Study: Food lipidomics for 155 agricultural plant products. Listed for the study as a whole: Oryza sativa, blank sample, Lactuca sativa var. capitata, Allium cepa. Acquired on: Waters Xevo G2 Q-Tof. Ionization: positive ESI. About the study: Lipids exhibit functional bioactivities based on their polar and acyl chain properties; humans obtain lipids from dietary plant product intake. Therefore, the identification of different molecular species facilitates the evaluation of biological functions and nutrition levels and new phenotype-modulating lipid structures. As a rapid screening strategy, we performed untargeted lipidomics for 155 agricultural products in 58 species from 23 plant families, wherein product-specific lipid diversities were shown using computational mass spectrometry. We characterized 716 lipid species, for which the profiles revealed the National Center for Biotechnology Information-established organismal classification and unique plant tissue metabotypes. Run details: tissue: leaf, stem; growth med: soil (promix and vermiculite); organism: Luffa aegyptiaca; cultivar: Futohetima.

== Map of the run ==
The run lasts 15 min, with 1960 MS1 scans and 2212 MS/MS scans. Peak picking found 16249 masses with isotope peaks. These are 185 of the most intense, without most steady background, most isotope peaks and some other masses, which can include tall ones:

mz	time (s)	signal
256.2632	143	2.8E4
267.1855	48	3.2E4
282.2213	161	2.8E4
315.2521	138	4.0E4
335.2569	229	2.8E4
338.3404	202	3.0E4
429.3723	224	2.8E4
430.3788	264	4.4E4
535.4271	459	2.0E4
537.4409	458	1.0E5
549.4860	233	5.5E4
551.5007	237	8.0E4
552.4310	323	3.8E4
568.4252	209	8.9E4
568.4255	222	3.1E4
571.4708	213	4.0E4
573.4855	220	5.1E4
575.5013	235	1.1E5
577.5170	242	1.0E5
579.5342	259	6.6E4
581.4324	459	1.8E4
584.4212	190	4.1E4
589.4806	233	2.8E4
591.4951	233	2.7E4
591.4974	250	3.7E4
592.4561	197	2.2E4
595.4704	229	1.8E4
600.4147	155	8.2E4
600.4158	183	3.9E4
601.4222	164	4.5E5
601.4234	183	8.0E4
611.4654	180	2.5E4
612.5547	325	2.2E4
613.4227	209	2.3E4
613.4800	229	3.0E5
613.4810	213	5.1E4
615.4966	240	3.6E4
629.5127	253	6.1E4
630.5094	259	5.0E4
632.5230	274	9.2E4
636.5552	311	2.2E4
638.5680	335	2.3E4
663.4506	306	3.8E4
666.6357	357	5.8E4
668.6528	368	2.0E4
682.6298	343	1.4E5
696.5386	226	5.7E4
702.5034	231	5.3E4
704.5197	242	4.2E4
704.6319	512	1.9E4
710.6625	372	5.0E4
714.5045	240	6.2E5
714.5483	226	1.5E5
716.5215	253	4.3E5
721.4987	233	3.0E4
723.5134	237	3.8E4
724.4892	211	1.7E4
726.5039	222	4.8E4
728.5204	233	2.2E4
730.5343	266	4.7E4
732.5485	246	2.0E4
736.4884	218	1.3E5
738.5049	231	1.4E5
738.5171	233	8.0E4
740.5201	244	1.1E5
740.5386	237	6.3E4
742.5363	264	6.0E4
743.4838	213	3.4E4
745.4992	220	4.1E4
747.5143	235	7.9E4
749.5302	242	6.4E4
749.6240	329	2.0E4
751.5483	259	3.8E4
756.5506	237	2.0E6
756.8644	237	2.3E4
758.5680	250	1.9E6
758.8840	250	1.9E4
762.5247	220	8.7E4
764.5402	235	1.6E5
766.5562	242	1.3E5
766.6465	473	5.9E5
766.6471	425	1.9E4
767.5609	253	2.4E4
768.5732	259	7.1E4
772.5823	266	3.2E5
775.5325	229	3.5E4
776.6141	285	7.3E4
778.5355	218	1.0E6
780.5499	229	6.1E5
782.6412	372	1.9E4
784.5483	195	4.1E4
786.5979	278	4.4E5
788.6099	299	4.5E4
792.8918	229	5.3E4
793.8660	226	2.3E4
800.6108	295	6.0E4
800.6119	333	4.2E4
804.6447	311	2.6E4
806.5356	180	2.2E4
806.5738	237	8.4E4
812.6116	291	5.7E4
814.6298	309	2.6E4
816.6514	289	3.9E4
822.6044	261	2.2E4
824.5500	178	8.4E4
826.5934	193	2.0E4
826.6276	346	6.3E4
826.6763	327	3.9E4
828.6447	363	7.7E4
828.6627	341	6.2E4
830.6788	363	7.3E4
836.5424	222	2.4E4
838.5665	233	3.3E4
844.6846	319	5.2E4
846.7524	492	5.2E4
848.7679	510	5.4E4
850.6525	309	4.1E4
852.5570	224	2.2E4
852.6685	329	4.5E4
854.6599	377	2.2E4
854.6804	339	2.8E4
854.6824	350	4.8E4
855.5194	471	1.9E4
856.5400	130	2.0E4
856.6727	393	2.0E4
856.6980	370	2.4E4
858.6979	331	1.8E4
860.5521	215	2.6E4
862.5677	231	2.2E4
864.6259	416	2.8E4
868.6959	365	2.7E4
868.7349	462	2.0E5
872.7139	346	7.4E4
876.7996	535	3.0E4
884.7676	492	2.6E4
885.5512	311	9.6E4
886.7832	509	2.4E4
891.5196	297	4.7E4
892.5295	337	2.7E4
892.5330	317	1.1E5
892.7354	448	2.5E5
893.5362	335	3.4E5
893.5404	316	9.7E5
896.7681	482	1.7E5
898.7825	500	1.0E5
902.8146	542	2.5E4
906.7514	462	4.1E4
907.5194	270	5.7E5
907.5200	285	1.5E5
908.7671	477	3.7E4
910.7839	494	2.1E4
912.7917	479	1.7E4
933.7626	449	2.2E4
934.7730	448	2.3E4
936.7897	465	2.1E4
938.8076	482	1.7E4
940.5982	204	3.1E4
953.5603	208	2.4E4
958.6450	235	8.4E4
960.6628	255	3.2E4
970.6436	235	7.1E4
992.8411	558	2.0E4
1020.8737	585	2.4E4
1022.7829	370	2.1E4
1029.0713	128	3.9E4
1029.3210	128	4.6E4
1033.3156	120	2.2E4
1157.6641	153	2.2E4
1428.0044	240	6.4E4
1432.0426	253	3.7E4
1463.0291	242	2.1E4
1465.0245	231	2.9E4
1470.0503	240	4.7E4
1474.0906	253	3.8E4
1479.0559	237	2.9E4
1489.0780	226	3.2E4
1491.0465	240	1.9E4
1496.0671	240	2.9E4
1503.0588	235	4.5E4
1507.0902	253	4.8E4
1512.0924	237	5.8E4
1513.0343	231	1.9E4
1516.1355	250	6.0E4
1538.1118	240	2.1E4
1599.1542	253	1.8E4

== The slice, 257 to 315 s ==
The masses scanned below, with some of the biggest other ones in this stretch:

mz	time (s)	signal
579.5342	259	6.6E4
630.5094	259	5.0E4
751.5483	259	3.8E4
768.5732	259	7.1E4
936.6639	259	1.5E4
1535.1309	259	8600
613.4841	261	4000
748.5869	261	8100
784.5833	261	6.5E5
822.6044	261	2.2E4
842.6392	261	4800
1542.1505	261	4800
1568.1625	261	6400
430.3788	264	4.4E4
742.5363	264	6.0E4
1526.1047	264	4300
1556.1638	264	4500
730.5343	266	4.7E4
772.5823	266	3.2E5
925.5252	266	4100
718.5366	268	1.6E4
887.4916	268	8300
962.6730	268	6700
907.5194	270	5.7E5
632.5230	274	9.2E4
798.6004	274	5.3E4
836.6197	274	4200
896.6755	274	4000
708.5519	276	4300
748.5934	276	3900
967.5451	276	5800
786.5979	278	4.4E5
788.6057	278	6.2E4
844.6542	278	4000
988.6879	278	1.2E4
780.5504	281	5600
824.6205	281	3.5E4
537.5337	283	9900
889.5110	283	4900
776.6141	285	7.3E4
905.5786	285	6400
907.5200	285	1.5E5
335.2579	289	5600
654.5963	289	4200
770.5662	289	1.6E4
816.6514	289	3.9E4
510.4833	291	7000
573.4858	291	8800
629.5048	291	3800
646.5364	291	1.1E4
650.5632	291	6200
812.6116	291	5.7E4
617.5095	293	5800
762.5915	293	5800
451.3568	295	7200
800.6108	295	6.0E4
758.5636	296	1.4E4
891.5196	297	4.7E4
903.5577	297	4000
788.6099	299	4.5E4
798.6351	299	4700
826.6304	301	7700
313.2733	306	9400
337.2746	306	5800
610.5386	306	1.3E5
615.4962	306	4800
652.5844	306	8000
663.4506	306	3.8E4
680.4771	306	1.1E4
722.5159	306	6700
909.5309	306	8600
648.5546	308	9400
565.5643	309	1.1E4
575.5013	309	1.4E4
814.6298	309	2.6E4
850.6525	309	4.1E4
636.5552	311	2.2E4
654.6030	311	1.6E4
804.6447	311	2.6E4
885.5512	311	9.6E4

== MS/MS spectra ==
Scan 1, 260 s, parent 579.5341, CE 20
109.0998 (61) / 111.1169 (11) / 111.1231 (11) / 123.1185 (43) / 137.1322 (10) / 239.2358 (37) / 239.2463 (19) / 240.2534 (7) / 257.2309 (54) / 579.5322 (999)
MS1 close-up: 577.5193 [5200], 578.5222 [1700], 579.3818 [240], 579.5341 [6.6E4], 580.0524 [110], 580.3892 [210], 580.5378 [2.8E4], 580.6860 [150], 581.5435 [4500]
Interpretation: Ion formula probably C37H71O4+. A better scan would help confirm this.

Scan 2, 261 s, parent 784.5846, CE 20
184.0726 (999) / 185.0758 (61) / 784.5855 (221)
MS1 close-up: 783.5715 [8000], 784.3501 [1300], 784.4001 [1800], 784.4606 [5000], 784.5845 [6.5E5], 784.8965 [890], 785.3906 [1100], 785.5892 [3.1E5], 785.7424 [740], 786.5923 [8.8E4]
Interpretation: C44H83NO8P+; most likely C44H82NO8P as [M+H]+. No structure assigned. Class: Glycerophospholipids.
Annotated peaks: 184.0726: C5H15NO4P+ | 784.5855: precursor

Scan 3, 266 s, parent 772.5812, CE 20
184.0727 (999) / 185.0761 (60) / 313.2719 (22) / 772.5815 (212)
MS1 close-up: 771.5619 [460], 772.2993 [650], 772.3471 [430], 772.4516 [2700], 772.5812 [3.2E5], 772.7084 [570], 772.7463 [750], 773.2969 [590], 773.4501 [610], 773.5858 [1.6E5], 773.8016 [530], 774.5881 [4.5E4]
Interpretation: Composition C43H83NO8P+; not identified further. Class: Glycerophospholipids.
Annotated peaks: 184.0727: C5H15NO4P+ | 772.5815: precursor

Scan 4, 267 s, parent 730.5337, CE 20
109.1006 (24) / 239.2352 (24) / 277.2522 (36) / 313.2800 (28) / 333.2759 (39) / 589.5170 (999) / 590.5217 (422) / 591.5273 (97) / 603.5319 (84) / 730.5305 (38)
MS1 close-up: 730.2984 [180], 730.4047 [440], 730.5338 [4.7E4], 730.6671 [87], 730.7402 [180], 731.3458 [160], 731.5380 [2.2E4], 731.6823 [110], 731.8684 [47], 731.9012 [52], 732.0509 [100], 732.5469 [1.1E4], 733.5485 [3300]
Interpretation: [M+H]+ of PE 35:2, C40H76NO8P (rule-based lipid annotation). Sum composition; the individual chains are not resolved.
Annotated peaks: 589.5170: C38H69O4+ | 603.5319: C39H71O4+ | 730.5305: precursor

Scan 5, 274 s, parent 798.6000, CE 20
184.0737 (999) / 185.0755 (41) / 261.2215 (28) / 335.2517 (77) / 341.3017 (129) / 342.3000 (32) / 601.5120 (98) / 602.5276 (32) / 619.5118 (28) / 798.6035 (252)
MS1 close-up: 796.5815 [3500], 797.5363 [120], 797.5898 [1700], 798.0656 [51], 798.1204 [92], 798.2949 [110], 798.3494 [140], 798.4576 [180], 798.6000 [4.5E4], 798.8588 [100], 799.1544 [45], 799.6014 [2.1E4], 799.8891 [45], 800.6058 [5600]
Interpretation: Ion formula probably C45H85NO8P+.
Annotated peaks: 184.0737: C5H15NO4P+ | 798.6035: precursor

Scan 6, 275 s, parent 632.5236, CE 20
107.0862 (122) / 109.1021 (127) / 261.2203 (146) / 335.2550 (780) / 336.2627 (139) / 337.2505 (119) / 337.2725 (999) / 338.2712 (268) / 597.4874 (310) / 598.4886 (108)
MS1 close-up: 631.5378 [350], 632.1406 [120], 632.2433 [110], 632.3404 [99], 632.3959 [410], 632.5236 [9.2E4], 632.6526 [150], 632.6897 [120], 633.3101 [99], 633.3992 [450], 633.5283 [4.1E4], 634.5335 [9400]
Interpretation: C39H70NO5+; most likely C39H66O5 as [M+NH4]+. No structure assigned. Class: Glycerolipids. A better scan would help confirm this.
Annotated peaks: 107.0862: C8H11+ | 109.1021: C8H13+ | 261.2203: C18H29O+ | 337.2725: C21H37O3+ | 597.4874: C39H65O4+ (loss of H2O + NH3)

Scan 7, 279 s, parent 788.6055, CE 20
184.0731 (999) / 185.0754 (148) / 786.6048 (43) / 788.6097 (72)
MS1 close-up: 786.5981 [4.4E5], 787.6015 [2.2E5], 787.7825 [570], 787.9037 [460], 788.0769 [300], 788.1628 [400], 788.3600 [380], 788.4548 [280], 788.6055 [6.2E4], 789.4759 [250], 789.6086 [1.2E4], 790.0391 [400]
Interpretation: Composition C44H85NO8P+; not identified further. Class: Glycerophospholipids. What was isolated is the M+2 isotope of that ion.

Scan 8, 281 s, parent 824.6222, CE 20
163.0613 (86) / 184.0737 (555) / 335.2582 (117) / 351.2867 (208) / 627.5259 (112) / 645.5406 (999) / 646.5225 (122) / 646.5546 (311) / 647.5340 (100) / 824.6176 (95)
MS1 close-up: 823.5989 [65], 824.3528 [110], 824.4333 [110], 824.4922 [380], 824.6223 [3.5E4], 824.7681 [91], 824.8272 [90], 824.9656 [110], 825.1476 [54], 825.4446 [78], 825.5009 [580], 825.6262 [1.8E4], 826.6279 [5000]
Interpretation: The ion is best explained as C47H86NO10+.
Annotated peaks: 335.2582: C21H35O3+ | 627.5259: C40H69NO4+• | 646.5225: C36H72NO8+ | 646.5546: C44H72NO2+ | 824.6176: precursor

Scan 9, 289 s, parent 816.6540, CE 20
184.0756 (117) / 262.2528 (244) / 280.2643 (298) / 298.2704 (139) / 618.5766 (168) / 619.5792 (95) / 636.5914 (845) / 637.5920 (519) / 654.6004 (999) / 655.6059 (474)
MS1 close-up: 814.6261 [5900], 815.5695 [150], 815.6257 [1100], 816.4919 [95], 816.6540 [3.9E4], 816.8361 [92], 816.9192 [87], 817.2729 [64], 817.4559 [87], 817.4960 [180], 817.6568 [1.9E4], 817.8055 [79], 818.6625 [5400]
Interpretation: A weak lead: HexCer 40:1;O4, C46H89NO10, [M+H]+.
Annotated peaks: 184.0756: C12H10NO+ | 262.2528: C18H32N+ | 280.2643: C18H34NO+ | 618.5766: C44H74O+• | 619.5792: C44H75O+ | 636.5914: C40H78NO4+ | 637.5920: C44H77O2+ | 654.6004: C40H80NO5+

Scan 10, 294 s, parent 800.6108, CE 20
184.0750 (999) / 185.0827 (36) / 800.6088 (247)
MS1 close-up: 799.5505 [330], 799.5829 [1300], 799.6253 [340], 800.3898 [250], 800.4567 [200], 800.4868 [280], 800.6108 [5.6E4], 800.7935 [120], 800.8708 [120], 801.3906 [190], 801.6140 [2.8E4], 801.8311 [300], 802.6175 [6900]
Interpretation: C45H87NO8P+; most likely C45H86NO8P as [M+H]+. No structure assigned.
Annotated peaks: 184.0750: C12H10NO+ | 800.6088: precursor

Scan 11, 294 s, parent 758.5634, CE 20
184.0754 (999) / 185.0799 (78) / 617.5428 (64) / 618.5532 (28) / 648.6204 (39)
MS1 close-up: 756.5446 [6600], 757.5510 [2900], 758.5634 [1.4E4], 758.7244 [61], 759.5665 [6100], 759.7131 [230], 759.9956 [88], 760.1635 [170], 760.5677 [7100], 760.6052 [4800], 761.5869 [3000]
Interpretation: Composition C42H81NO8P+; not identified further. Class: Glycerophospholipids.
Annotated peaks: 184.0754: C12H10NO+

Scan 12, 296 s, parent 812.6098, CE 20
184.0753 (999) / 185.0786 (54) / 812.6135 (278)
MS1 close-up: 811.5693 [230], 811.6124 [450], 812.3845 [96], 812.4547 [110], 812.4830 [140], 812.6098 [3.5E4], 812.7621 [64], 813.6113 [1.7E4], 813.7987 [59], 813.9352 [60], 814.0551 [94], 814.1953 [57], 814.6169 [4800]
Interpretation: C46H87NO8P+; most likely C46H86NO8P as [M+H]+. No structure assigned.
Annotated peaks: 184.0753: C12H10NO+ | 812.6135: precursor

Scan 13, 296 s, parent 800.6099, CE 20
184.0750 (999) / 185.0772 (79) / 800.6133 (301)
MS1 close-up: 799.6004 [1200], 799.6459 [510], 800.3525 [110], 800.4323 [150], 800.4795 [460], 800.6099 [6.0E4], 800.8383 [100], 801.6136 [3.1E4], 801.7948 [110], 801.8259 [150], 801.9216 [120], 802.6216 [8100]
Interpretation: Ion formula probably C45H87NO8P+.
Annotated peaks: 184.0750: C12H10NO+ | 800.6133: precursor

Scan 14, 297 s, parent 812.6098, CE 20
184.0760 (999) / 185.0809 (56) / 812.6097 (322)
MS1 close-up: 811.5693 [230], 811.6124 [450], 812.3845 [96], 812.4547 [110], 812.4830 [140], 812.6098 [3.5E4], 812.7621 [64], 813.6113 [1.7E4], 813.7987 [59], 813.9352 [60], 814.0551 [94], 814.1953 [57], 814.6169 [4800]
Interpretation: C46H87NO8P+; most likely C46H86NO8P as [M+H]+. No structure assigned. Class: Glycerophospholipids. A better scan would help confirm this.
Annotated peaks: 184.0760: C12H10NO+ | 812.6097: precursor

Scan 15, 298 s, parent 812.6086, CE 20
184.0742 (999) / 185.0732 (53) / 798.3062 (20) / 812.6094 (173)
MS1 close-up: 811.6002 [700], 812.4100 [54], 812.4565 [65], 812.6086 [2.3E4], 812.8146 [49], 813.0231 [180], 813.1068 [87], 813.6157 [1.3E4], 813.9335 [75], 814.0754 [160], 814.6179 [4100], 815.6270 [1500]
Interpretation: Probably PC 38:3, C46H86NO8P, as [M+H]+. A better scan would help confirm this.
Annotated peaks: 184.0742: C5H15NO4P+ | 812.6094: precursor

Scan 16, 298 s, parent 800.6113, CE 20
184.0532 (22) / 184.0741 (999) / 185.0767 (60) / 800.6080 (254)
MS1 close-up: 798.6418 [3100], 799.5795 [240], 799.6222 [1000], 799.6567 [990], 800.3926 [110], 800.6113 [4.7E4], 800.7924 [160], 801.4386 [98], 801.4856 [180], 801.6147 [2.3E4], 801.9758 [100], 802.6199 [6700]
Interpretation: C45H87NO8P+; most likely C45H86NO8P as [M+H]+. No structure assigned. Class: Glycerophospholipids.
Annotated peaks: 184.0741: C5H15NO4P+ | 800.6080: precursor

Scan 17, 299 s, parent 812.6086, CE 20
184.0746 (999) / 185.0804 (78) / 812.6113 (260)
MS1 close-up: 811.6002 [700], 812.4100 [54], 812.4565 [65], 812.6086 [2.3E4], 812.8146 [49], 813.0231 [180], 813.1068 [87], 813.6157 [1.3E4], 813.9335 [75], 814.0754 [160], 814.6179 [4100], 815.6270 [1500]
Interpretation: Ion formula probably C46H87NO8P+. A better scan would help confirm this.

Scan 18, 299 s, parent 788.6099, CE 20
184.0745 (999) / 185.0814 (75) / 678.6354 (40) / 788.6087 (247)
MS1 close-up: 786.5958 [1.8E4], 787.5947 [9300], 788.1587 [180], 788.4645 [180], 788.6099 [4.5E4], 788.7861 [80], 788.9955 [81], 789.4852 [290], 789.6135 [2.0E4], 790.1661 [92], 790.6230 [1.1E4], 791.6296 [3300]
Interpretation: Composition C44H87NO8P+; not identified further. A better scan would help confirm this.

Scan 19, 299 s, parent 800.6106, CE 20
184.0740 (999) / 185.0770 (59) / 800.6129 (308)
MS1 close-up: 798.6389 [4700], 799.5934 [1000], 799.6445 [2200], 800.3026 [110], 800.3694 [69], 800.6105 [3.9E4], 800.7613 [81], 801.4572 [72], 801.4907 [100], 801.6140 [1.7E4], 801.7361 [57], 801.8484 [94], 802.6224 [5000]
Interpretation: Ion formula probably C45H87NO8P+.
Annotated peaks: 184.0740: C5H15NO4P+ | 800.6129: precursor

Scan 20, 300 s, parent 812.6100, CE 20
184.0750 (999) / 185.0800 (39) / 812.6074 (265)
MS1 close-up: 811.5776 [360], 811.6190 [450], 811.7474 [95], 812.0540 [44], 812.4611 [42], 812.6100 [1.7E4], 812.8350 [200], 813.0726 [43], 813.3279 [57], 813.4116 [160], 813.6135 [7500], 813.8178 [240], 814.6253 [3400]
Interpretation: C46H87NO8P+; most likely C46H86NO8P as [M+H]+. No structure assigned.
Annotated peaks: 184.0750: C12H10NO+ | 812.6074: precursor

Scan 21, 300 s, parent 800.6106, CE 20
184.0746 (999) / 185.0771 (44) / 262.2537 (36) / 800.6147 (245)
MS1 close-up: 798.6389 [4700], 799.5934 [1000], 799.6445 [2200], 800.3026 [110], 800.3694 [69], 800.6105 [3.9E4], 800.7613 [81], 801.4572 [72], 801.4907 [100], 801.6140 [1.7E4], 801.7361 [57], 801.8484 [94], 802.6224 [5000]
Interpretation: C45H87NO8P+; most likely C45H86NO8P as [M+H]+. No structure assigned.

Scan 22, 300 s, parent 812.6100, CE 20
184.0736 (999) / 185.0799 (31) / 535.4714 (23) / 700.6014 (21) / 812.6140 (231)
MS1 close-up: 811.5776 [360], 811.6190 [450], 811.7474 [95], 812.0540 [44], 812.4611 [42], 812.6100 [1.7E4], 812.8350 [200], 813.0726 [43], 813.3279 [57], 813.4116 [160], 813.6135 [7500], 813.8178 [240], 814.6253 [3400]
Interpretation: C46H87NO8P+; most likely C46H86NO8P as [M+H]+. No structure assigned.
Annotated peaks: 184.0736: C5H15NO4P+ | 812.6140: precursor

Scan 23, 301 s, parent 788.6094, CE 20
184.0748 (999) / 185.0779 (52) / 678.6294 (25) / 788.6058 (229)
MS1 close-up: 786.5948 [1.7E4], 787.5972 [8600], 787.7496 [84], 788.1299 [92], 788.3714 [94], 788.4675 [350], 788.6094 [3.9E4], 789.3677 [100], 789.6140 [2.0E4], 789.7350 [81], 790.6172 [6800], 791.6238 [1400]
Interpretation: C44H87NO8P+; most likely C44H86NO8P as [M+H]+. No structure assigned.
Annotated peaks: 184.0748: C12H10NO+

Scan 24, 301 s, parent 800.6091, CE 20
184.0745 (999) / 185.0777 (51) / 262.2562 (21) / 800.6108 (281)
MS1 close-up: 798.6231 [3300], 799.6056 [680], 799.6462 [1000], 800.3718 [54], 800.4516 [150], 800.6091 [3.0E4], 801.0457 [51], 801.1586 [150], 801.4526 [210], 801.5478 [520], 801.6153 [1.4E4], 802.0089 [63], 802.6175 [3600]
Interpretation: Ion formula probably C45H87NO8P+. A better scan would help confirm this.

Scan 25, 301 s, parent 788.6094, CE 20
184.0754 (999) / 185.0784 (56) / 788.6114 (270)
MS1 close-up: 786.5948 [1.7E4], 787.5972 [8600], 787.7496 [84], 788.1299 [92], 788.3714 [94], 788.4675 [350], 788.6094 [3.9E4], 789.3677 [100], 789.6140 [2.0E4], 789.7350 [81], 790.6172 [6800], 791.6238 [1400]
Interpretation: C44H87NO8P+; most likely C44H86NO8P as [M+H]+. No structure assigned. Class: Glycerophospholipids. A better scan would help confirm this.
Annotated peaks: 184.0754: C12H10NO+

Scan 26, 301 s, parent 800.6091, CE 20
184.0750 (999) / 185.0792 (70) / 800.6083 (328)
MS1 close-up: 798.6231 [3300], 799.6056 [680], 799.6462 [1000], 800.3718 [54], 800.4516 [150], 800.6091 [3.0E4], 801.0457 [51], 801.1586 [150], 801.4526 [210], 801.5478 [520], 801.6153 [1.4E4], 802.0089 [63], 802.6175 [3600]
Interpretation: C45H87NO8P+; most likely C45H86NO8P as [M+H]+. No structure assigned. Class: Glycerophospholipids.
Annotated peaks: 184.0750: C12H10NO+ | 800.6083: precursor

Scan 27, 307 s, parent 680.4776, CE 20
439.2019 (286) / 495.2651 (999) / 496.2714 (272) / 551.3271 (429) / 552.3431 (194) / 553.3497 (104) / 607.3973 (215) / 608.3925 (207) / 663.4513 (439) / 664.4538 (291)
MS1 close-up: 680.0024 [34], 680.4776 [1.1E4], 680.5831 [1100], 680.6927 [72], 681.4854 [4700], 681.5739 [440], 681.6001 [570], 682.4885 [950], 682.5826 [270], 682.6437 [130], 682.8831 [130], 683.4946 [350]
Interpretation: [M+NH4]+ of C42H63O4P, probably Tris(2,4-di-tert-butylphenyl)phosphate, CC(C)(C)c1ccc(OP(=O)(Oc2ccc(C(C)(C)C)cc2C(C)(C)C)Oc2ccc(C(C)(C)C)cc2C(C)(C)C)c(C(C)(C)C)c1. Class: Organic phosphoric acids and derivatives.
Annotated peaks: 439.2019: C26H32O4P+ | 495.2651: C30H40O4P+ | 551.3271: C34H48O4P+ | 663.4513: C42H64O4P+ (loss of NH3)
Possible structures for C42H63O4P [M+NH4]+ (probability): Tris(2,4-di-tert-butylphenyl)phosphate, CC(C)(C)c1ccc(OP(=O)(Oc2ccc(C(C)(C)C)cc2C(C)(C)C)Oc2ccc(C(C)(C)C)cc2C(C)(C)C)c(C(C)(C)C)c1: 77% | none of these: 23%

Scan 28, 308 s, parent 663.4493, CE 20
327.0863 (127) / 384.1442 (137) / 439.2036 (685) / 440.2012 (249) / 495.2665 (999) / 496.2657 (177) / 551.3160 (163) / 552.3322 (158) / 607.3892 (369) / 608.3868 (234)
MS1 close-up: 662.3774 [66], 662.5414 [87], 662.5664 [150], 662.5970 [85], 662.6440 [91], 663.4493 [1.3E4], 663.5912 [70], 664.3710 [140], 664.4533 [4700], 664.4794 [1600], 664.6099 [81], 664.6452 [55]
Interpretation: Elutes with scan 27, and together they fit one molecule, C42H63O4P, as [M+NH4]+ there and [M+H]+ here. [M+H]+ of C42H63O4P; a weak lead is Tris(2,4-di-tert-butylphenyl)phosphate, CC(C)(C)c1ccc(OP(=O)(Oc2ccc(C(C)(C)C)cc2C(C)(C)C)Oc2ccc(C(C)(C)C)cc2C(C)(C)C)c(C(C)(C)C)c1 or something close to it. A better scan would help confirm this.
Annotated peaks: 439.2036: C26H32O4P+ | 495.2665: C30H40O4P+ | 607.3892: C38H56O4P+ (loss of C4H8)
Possible structures for C42H63O4P [M+H]+ (probability): Tris(2,4-di-tert-butylphenyl)phosphate, CC(C)(C)c1ccc(OP(=O)(Oc2ccc(C(C)(C)C)cc2C(C)(C)C)Oc2ccc(C(C)(C)C)cc2C(C)(C)C)c(C(C)(C)C)c1: 40% | tris(2,6-ditert-butylphenyl) phosphate, CC(C)(C)c1cccc(C(C)(C)C)c1OP(=O)(Oc1c(C(C)(C)C)cccc1C(C)(C)C)Oc1c(C(C)(C)C)cccc1C(C)(C)C: 4% | none of these: 56%

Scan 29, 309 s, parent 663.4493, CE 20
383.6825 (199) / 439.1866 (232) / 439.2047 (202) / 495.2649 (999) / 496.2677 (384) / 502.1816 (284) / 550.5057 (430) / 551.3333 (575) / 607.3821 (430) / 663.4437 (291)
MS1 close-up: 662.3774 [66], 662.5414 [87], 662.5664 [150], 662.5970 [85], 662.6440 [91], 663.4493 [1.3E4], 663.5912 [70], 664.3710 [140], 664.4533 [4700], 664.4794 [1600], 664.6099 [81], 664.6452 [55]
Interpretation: Comes out with scan 27, and the two masses fit one molecule, C42H63O4P, as [M+NH4]+ there and [M+H]+ here. Likely Tris(2,4-di-tert-butylphenyl)phosphate, CC(C)(C)c1ccc(OP(=O)(Oc2ccc(C(C)(C)C)cc2C(C)(C)C)Oc2ccc(C(C)(C)C)cc2C(C)(C)C)c(C(C)(C)C)c1 or a close isomer (C42H63O4P, [M+H]+). Some main peaks are unassigned, so the spectrum may be mixed.

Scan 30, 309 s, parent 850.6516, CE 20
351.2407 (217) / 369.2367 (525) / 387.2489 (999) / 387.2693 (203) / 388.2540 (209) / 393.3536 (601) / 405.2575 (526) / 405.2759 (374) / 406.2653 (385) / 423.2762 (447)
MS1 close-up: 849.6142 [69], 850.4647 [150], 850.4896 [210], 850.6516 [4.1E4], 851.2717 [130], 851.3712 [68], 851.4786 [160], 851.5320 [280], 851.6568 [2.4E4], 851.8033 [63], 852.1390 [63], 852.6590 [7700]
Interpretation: No confident formula. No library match.

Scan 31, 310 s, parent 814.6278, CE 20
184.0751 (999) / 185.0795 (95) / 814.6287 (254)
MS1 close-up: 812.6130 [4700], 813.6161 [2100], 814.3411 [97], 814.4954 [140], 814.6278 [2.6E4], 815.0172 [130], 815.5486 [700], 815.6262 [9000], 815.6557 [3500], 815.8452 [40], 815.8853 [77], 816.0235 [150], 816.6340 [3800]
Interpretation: C46H89NO8P+; most likely C46H88NO8P as [M+H]+. No structure assigned. Class: Glycerophospholipids.
Annotated peaks: 184.0751: C12H10NO+ | 814.6287: precursor

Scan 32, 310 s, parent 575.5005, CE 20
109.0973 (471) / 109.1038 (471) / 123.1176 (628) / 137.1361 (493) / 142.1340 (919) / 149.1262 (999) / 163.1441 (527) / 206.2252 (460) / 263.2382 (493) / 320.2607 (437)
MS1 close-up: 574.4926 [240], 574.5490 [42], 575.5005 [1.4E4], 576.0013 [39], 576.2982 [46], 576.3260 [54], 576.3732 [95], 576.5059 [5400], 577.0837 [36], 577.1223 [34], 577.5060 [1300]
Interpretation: Ion formula probably C37H67O4+. A better scan would help confirm this.

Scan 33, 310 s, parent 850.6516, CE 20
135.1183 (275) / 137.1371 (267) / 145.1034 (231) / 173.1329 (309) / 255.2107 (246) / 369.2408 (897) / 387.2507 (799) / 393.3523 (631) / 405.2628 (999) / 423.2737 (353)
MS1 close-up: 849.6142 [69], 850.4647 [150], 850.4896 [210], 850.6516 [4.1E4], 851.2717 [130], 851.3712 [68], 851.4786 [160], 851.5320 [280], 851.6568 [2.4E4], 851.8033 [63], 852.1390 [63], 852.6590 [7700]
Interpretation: Small ions: 173.1329 C13H17+. No confident formula. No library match.

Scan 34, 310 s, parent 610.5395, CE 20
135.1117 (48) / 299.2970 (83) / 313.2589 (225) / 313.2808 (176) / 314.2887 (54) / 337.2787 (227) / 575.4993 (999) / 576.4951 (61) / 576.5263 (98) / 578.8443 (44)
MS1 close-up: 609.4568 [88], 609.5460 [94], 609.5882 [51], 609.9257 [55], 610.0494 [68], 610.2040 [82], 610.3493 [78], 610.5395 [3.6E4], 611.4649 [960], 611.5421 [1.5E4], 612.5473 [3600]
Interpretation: Composition C37H72NO5+; not identified further. A better scan would help confirm this.

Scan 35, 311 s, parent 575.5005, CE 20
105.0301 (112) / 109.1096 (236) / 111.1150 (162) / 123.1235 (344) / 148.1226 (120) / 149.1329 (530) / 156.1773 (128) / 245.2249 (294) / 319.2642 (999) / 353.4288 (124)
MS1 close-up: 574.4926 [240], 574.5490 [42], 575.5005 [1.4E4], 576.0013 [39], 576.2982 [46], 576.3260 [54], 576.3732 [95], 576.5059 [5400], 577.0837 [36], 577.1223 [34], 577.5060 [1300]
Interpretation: Ion formula probably C37H67O4+.
Annotated peaks: 149.1329: C11H17+ | 245.2249: C18H29+ | 319.2642: C21H35O2+

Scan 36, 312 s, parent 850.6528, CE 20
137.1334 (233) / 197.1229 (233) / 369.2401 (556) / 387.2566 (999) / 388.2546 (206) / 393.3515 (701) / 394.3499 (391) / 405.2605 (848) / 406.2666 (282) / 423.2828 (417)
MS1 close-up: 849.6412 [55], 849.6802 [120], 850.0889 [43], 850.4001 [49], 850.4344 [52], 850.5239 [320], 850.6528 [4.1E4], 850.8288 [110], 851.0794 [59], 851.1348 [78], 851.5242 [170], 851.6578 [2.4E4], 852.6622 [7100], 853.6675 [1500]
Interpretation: Small ions: 137.1334 C10H17+. No confident formula. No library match.

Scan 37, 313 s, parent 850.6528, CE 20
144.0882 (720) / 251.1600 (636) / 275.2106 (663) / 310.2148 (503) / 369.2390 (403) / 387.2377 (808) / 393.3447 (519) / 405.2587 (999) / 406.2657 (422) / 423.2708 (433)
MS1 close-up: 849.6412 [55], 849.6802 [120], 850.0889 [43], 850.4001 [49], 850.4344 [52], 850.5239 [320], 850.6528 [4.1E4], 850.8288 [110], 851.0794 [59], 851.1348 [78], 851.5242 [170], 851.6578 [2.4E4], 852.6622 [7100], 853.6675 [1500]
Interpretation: No confident formula. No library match.

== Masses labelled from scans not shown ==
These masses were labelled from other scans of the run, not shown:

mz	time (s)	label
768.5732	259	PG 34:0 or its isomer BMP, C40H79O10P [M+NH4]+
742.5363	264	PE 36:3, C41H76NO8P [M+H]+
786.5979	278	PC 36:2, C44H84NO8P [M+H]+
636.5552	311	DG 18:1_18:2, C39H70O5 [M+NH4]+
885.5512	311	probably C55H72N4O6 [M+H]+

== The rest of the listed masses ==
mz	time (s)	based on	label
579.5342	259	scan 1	tentatively C37H71O4+
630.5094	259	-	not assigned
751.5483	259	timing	probably [M+H]+ of the molecule that gives 768.5732 (PG 34:0 or its isomer BMP)
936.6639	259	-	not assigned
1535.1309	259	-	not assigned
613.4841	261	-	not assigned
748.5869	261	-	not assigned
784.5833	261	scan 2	probably C44H82NO8P [M+H]+
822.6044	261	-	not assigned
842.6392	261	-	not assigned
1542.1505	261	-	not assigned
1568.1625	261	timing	probably [2M+H]+ of the molecule that gives 784.5833 (C44H82NO8P)
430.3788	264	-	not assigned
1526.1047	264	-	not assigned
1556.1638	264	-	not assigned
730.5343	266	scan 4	PE 35:2, C40H76NO8P [M+H]+
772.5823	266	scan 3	C43H83NO8P+
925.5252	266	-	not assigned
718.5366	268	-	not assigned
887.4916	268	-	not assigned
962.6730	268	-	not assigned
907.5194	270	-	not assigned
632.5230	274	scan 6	probably C39H66O5 [M+NH4]+
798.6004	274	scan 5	tentatively C45H85NO8P+
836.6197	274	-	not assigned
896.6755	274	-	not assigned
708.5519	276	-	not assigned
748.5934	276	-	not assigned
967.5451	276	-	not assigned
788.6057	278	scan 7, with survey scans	probably an isotope peak of 786.5979
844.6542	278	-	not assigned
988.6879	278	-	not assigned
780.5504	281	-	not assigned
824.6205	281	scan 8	C47H86NO10+
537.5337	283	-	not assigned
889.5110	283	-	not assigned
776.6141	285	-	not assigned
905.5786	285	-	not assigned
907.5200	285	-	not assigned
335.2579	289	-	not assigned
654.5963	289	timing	probably an in-source fragment of the molecule that gives 816.6514 (tentatively HexCer 40:1;O4)
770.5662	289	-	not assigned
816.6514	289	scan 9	tentatively HexCer 40:1;O4, C46H89NO10 [M+H]+
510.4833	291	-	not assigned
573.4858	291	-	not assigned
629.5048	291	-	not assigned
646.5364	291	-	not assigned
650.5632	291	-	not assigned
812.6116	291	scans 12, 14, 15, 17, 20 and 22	likely PC 38:3, C46H86NO8P [M+H]+
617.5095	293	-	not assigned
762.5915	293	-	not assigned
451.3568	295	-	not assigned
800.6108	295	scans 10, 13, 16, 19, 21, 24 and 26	probably C45H86NO8P [M+H]+
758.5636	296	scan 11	C42H81NO8P+
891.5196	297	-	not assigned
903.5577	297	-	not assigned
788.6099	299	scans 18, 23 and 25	probably C44H86NO8P [M+H]+
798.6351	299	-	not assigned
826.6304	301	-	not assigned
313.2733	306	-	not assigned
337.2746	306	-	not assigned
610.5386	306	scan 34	probably C37H72NO5+
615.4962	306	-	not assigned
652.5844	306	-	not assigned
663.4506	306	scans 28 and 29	likely Tris(2,4-di-tert-butylphenyl)phosphate or an isomer, C42H63O4P [M+H]+ (the spectrum may be mixed), usually a lab contaminant
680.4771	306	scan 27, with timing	probably [M+NH4]+ of the molecule that gives 663.4506 (likely Tris(2,4-di-tert-butylphenyl)phosphate or an isomer), usually a lab contaminant
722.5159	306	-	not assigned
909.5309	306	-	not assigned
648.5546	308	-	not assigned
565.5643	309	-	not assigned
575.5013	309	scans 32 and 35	tentatively C37H67O4+
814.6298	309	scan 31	probably C46H88NO8P [M+H]+
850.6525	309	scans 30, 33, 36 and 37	not assigned
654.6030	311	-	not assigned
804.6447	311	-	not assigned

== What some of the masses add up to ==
- At 259 s, 2 masses probably come from one molecule, PG 34:0 or its isomer BMP (C40H79O10P): 768.5732 [M+NH4]+ and 751.5483 [M+H]+.
- At 261 s, 2 masses probably come from one molecule, C44H82NO8P: 784.5833 [M+H]+ and 1568.1625 [2M+H]+.
- At 289 s, 2 masses probably come from one molecule, tentatively HexCer 40:1;O4 (C46H89NO10): 816.6514 [M+H]+ and 654.5963 fragment.
- At 306 s, 2 masses probably come from one molecule, likely Tris(2,4-di-tert-butylphenyl)phosphate or an isomer (C42H63O4P), usually a lab contaminant: 663.4506 [M+H]+ and 680.4771 [M+NH4]+.